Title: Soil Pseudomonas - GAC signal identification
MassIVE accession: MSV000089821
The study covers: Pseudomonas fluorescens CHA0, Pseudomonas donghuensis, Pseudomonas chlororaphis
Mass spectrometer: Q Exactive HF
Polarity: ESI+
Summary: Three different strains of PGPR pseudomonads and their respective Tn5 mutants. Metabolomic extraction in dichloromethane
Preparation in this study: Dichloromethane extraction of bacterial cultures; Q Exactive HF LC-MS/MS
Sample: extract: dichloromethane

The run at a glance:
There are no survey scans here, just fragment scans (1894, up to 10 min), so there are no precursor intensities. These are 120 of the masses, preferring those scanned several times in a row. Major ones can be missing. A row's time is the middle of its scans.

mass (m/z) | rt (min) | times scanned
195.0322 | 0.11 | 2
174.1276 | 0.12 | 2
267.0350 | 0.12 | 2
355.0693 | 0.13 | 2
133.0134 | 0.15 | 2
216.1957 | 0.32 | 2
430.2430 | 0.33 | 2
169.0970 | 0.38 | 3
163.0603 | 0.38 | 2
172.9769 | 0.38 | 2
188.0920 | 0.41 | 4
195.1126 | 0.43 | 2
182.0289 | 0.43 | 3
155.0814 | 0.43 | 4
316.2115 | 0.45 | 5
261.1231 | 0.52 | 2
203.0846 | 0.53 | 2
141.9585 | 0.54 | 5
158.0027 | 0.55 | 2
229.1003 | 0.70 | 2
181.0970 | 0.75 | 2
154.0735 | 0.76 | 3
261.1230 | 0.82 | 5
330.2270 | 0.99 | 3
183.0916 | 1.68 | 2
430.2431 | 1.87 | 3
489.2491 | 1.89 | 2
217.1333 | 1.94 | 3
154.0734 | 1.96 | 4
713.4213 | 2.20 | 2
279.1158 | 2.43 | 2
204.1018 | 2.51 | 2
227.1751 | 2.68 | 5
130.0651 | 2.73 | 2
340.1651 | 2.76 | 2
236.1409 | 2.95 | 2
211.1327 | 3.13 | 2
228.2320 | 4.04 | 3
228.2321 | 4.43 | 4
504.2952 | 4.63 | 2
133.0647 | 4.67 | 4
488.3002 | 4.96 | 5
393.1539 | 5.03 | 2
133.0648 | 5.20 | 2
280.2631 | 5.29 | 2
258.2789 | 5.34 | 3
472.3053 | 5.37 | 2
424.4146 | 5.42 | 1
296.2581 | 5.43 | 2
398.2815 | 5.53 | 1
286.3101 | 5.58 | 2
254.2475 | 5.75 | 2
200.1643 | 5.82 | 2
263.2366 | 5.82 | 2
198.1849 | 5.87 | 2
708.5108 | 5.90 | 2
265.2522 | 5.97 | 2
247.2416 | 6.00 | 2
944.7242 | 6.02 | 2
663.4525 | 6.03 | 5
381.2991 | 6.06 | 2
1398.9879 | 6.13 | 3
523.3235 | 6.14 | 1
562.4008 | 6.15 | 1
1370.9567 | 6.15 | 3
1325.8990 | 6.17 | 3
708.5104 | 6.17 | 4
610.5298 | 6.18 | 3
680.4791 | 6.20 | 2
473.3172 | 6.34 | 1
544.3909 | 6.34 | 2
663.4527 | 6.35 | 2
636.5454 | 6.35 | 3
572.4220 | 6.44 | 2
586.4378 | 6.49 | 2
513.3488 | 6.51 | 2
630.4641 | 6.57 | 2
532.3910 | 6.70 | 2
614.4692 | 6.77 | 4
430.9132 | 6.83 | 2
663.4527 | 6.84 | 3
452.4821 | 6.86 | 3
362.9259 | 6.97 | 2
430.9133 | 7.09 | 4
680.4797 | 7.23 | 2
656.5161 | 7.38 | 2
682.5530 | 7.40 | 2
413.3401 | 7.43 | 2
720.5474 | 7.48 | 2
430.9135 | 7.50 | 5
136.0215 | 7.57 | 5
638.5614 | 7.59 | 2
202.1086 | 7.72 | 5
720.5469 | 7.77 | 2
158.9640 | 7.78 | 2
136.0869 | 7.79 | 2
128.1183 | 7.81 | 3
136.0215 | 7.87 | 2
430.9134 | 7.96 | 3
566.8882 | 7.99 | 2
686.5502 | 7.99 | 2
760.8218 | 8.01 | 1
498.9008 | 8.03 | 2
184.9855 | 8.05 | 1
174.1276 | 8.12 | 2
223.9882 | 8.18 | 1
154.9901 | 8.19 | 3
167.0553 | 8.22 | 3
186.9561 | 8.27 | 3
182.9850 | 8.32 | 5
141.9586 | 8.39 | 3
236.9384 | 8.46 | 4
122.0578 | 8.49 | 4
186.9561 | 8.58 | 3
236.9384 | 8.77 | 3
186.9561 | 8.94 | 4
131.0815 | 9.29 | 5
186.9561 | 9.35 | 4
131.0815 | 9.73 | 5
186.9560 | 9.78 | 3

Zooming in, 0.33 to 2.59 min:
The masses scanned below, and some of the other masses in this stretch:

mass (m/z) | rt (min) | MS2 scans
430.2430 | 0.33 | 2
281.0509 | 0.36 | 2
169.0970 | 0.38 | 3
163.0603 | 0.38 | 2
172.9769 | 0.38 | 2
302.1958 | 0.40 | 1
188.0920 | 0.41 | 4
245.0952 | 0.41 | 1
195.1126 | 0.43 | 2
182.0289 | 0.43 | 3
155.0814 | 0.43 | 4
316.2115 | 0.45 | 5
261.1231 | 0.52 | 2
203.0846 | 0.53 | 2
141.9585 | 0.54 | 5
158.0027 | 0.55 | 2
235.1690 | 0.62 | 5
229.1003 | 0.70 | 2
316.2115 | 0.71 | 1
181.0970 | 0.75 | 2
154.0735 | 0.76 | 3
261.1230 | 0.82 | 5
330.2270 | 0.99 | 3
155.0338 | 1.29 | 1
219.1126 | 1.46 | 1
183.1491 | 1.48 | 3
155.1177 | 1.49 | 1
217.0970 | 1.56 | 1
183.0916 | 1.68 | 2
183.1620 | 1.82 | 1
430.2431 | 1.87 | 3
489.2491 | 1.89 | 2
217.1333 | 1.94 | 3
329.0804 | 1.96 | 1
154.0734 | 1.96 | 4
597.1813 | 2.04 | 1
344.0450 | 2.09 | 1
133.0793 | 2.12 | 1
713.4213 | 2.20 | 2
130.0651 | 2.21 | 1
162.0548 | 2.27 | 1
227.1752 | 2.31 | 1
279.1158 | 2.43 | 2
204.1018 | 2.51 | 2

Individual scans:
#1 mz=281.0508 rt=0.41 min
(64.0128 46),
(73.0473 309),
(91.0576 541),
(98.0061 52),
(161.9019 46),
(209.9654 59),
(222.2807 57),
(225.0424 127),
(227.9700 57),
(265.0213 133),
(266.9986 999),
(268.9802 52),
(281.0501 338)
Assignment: Reads as siloxane background ion.

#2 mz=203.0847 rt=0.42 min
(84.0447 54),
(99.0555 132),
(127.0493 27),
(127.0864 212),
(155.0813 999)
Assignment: Ion C8H15N2O2S+, likely [M+H]+ of C8H14N2O2S; structure open.
Assigned peaks: 155.0813 C7H11N2O2+; 127.0864 C6H11N2O+; 99.0555 C4H7N2O+; 84.0447 C4H6NO+
Structure candidates for C8H14N2O2S [M+H]+, most likely first: 0.16 3-methyl-6-(2-methylsulfanylethyl)piperazine-2,5-dione, CSCCC1NC(=O)C(C)NC1=O (in silico); 0.84 not listed

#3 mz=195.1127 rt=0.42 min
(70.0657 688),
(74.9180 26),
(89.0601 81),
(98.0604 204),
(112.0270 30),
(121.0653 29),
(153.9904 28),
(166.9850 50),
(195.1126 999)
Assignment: Tentatively O=C1C2CCCN2C(=O)C2CCCN12 or a related isomer (C10H14N2O2, [M+H]+).
Assigned peaks: 195.1126 C10H15N2O2+ (precursor); 121.0653 C8H9O+; 98.0604 C5H8NO+; 70.0657 C4H8N+

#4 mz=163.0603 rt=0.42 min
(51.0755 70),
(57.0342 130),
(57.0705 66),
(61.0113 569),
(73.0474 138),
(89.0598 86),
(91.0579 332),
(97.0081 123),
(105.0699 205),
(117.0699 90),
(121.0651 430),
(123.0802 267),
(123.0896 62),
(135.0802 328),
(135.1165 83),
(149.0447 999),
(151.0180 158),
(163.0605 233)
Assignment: Reads as aluminium adduct ion (AlC5H14NOS+). A better scan would help confirm this.

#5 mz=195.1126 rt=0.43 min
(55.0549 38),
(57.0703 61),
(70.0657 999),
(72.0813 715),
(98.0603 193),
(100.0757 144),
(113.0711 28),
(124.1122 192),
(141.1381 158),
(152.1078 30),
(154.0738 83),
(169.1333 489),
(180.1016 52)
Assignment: The ion is C10H15N2O2+.
Assigned peaks: 124.1122 C8H14N+; 100.0757 C5H10NO+; 98.0603 C5H8NO+; 72.0813 C4H10N+; 70.0657 C4H8N+; 57.0703 C4H9+
Structure candidates, most likely first: 0.15 O=C1C2CCCN2C(=O)C2CCCN12 as [M+H]+; 0.05 staphyloamide B, CC(C)C1NC(=O)C2(O)CCCN2C1=O as [M+H-H2O]+; 0.05 2-(pyrrolidine-1-carbonyl)pyrrolidine-1-carboxylic acid, O=C(C1CCCN1C(=O)O)N1CCCC1 as [M+H-H2O]+; 0.75 not listed

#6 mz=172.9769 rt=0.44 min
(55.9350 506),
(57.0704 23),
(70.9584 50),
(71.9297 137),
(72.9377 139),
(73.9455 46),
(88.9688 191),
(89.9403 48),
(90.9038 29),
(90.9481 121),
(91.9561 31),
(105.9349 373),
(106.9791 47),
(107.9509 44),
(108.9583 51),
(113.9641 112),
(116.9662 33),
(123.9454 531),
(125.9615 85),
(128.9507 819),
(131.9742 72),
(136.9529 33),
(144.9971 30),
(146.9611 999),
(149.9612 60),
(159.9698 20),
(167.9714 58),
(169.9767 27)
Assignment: Reads as inorganic or metal-containing ion.

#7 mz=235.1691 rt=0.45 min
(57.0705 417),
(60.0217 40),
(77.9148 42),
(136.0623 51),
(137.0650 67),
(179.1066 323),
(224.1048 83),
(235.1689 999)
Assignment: Tentatively 3,5-Ditert-butyl-4-hydroxybenzaldehyde, CC(C)(C)c1cc(C=O)cc(C(C)(C)C)c1O or a related isomer (C15H22O2, [M+H]+).
Assigned peaks: 235.1689 C15H23O2+ (precursor); 179.1066 C11H15O2+; 57.0705 C4H9+
Structure candidates for C15H22O2 [M+H]+, most likely first: 0.49 3,5-Ditert-butyl-4-hydroxybenzaldehyde, CC(C)(C)c1cc(C=O)cc(C(C)(C)C)c1O; 0.08 3,5-Di-tert-butylsalicylaldehyde, CC(C)(C)c1cc(C=O)c(O)c(C(C)(C)C)c1; 0.43 not listed

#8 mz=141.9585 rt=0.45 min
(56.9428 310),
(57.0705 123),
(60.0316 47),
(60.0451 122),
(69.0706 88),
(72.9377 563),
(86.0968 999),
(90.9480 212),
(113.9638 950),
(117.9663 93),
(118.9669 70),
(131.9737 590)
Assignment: Reads as inorganic or metal-containing ion.

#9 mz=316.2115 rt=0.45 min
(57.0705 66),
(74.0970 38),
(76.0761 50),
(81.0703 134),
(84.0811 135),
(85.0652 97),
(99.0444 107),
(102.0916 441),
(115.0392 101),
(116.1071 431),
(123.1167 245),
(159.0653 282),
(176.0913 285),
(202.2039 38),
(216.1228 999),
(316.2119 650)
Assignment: [M+H]+ of C16H29NO5; best candidate, uncertain: COC(=O)CCC(=O)OCCN1C(C)(C)CC(O)CC1(C)C.
Assigned peaks: 316.2119 C16H30NO5+ (precursor); 216.1228 C10H18NO4+; 176.0913 C7H14NO4+; 159.0653 C7H11O4+; 123.1167 C9H15+; 116.1071 C6H14NO+; 115.0392 C5H7O3+; 102.0916 C5H12NO+; 99.0444 C5H7O2+; 85.0652 C5H9O+; 84.0811 C5H10N+; 81.0703 C6H9+; 76.0761 C3H10NO+; 57.0705 C4H9+
Structure candidates for C16H29NO5 [M+H]+, most likely first: 0.66 COC(=O)CCC(=O)OCCN1C(C)(C)CC(O)CC1(C)C; 0.07 C=C(CC(=O)OC)OOCCN1C(C)(C)CC(O)CC1(C)C; 0.03 COC(=O)CCC(=O)OCCN1C(C)(C)CCC(O)C1(C)C; 0.24 not listed

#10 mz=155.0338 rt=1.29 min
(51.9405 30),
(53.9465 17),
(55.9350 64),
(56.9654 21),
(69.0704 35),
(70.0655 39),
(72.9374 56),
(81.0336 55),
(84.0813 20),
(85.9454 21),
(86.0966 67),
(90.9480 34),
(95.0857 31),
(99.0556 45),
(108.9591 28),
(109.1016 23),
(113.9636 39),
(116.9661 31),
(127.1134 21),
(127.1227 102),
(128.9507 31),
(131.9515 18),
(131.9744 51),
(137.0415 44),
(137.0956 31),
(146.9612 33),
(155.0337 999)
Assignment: Losses from the precursor: C2H2O3 to 81.0336. Fragments with one fitting formula: 81.0336 C5H5O+.

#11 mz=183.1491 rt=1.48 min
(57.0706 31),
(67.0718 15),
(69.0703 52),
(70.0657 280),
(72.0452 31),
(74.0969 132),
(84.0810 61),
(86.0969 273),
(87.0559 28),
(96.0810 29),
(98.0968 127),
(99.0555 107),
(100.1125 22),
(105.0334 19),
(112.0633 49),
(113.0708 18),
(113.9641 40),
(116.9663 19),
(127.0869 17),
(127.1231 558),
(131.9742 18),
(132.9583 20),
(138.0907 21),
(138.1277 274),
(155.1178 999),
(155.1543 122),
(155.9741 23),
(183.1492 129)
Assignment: The ion is C10H19N2O+.
Assigned peaks: 183.1492 C10H19N2O+ (precursor); 155.1543 C9H19N2+; 155.1178 C8H15N2O+; 138.1277 C9H16N+; 127.1231 C7H15N2+; 99.0555 C4H7N2O+; 98.0968 C6H12N+; 86.0969 C5H12N+; 84.0810 C5H10N+; 74.0969 C4H12N+; 70.0657 C4H8N+; 69.0703 C5H9+

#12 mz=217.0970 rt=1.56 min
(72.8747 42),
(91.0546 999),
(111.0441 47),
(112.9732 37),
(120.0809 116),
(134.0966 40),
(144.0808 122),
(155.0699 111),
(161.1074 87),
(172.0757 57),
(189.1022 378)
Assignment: The ion is C12H13N2O2+.
Assigned peaks: 189.1022 C11H13N2O+; 172.0757 C11H10NO+; 161.1074 C10H13N2+; 144.0808 C10H10N+; 120.0809 C8H10N+; 111.0441 C6H7O2+; 91.0546 C7H7+

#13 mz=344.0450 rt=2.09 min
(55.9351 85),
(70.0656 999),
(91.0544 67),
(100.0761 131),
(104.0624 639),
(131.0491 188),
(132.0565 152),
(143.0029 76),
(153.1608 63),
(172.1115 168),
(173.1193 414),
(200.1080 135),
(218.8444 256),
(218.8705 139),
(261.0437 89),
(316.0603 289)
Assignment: Fragments with one fitting formula: 100.0761 C5H10NO+, 91.0544 C7H7+, 70.0656 C4H8N+. Possible markers: 70.0656 (proline immonium).

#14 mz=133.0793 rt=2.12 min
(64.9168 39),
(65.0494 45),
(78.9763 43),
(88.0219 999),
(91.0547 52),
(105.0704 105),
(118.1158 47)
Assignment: Ion C5H13N2S+, likely [M+H]+ of C5H12N2S; structure open.
Assigned peaks: 88.0219 C3H6NS+
Structure candidates for C5H12N2S [M+H]+, most likely first: 0.43 Tetramethylthiourea, CN(C)C(=S)N(C)C; 0.57 not listed

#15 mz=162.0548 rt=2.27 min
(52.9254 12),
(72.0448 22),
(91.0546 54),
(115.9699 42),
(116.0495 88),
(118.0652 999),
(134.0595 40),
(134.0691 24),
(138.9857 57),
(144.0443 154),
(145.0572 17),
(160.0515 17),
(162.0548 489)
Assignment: Indole-3-carboxylic acid, C9H7NO2, [M+H]+, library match (level 2). SMILES O=C(O)c1c[nH]c2ccccc12.
Assigned peaks: 144.0443 C9H6NO+; 134.0595 C8H8NO+; 118.0652 C8H8N+; 116.0495 C8H6N+; 91.0546 C7H7+

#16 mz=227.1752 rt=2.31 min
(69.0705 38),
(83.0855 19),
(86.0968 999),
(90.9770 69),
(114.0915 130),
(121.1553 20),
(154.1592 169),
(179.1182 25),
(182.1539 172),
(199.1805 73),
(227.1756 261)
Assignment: Tentatively Cyclo(L-leucyl-leucyl), CC(C)CC1NC(=O)C(CC(C)C)NC1=O or a related isomer (C12H22N2O2, [M+H]+). Likely class: Carboxylic acids and derivatives.
Assigned peaks: 227.1756 C12H23N2O2+ (precursor); 199.1805 C11H23N2O+; 182.1539 C11H20NO+; 154.1592 C10H20N+; 114.0915 C6H12NO+; 86.0968 C5H12N+

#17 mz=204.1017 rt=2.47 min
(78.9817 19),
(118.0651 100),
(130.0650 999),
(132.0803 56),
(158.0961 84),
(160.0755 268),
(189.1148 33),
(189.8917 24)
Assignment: Ion C12H14NO2+, likely [M+H]+ of C12H13NO2; structure open.
Assigned peaks: 160.0755 C10H10NO+; 158.0961 C11H12N+; 132.0803 C9H10N+; 130.0650 C9H8N+; 118.0651 C8H8N+
Structure candidates for C12H13NO2 [M+H]+, most likely first: 0.12 Ethyl 3-indoleacetate, CCOC(=O)Cc1c[nH]c2ccccc12; 0.09 3-hydroxy-4-(1H-indol-3-yl)butan-2-one, CC(=O)C(O)Cc1c[nH]c2ccccc12; 0.07 CCC(=O)OCc1c[nH]c2ccccc12 (in silico); 0.03 3-(oxiran-2-ylmethoxymethyl)-1H-indole, c1ccc2c(COCC3CO3)c[nH]c2c1; 0.69 not listed

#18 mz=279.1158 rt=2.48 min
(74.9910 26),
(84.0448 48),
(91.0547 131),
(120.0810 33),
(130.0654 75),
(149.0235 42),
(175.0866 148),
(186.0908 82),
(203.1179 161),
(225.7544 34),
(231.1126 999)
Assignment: Ion C14H19N2O2S+, likely [M+H]+ of C14H18N2O2S; structure open.
Assigned peaks: 231.1126 C13H15N2O2+; 203.1179 C12H15N2O+; 186.0908 C12H12NO+; 175.0866 C10H11N2O+; 130.0654 C9H8N+; 91.0547 C7H7+; 84.0448 C4H6NO+
Structure candidates for C14H18N2O2S [M+H]+, most likely first: 0.21 3-benzyl-6-(2-methylsulfanylethyl)piperazine-2,5-dione, CSCCC1NC(=O)C(Cc2ccccc2)NC1=O (in silico); 0.79 not listed

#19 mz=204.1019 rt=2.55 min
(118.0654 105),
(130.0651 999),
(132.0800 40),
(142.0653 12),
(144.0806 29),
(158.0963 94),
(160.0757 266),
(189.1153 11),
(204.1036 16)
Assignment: The ion is C12H14NO2+. Likely class: Indoles and derivatives.
Assigned peaks: 204.1036 C12H14NO2+ (precursor); 160.0757 C10H10NO+; 158.0963 C11H12N+; 132.0800 C9H10N+; 130.0651 C9H8N+; 118.0654 C8H8N+

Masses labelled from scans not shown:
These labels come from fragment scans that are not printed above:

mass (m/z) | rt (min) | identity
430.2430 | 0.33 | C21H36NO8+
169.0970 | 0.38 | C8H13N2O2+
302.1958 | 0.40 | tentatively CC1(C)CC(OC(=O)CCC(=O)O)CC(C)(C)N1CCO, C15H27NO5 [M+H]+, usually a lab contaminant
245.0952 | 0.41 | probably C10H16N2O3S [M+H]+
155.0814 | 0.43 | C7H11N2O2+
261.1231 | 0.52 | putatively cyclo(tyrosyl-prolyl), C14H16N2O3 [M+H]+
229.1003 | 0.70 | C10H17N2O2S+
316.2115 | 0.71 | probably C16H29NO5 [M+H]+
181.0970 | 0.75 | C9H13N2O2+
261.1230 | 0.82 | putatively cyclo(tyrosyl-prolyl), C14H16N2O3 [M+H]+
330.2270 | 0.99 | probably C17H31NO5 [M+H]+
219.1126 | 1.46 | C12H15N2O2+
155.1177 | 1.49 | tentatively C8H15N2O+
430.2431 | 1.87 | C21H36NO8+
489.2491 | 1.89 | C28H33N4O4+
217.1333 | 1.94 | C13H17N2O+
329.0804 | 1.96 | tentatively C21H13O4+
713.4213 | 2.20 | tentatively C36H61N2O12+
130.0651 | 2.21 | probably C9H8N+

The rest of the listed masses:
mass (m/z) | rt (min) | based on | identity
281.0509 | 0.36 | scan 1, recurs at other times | probably a siloxane background ion (perhaps background, or a peak's tail)
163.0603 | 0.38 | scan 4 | probably an aluminium adduct ion
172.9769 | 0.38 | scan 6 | probably an inorganic or metal-containing ion
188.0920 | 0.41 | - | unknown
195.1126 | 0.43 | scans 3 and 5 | tentatively O=C1C2CCCN2C(=O)C2CCCN12 or an isomer, C10H14N2O2 [M+H]+
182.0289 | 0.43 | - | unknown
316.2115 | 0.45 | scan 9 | tentatively COC(=O)CCC(=O)OCCN1C(C)(C)CC(O)CC1(C)C, C16H29NO5 [M+H]+, usually a lab contaminant
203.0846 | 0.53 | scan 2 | probably C8H14N2O2S [M+H]+
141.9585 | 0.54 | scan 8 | probably an inorganic or metal-containing ion
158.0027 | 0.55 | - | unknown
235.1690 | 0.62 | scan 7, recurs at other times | tentatively 3,5-Ditert-butyl-4-hydroxybenzaldehyde or an isomer, C15H22O2 [M+H]+, usually a lab contaminant (perhaps background, or a peak's tail)
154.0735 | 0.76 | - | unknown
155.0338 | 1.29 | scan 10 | unknown
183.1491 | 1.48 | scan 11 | C10H19N2O+
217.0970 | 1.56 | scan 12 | C12H13N2O2+
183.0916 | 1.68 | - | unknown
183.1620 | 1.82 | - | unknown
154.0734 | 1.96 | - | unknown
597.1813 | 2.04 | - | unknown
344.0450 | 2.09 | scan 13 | unknown
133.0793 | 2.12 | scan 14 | probably C5H12N2S [M+H]+
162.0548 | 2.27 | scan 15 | putatively Indole-3-carboxylic acid, C9H7NO2 [M+H]+
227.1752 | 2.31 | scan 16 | tentatively Cyclo(L-leucyl-leucyl) or an isomer, C12H22N2O2 [M+H]+
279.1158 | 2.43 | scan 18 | probably C14H18N2O2S [M+H]+
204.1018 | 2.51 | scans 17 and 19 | probably C12H13NO2 [M+H]+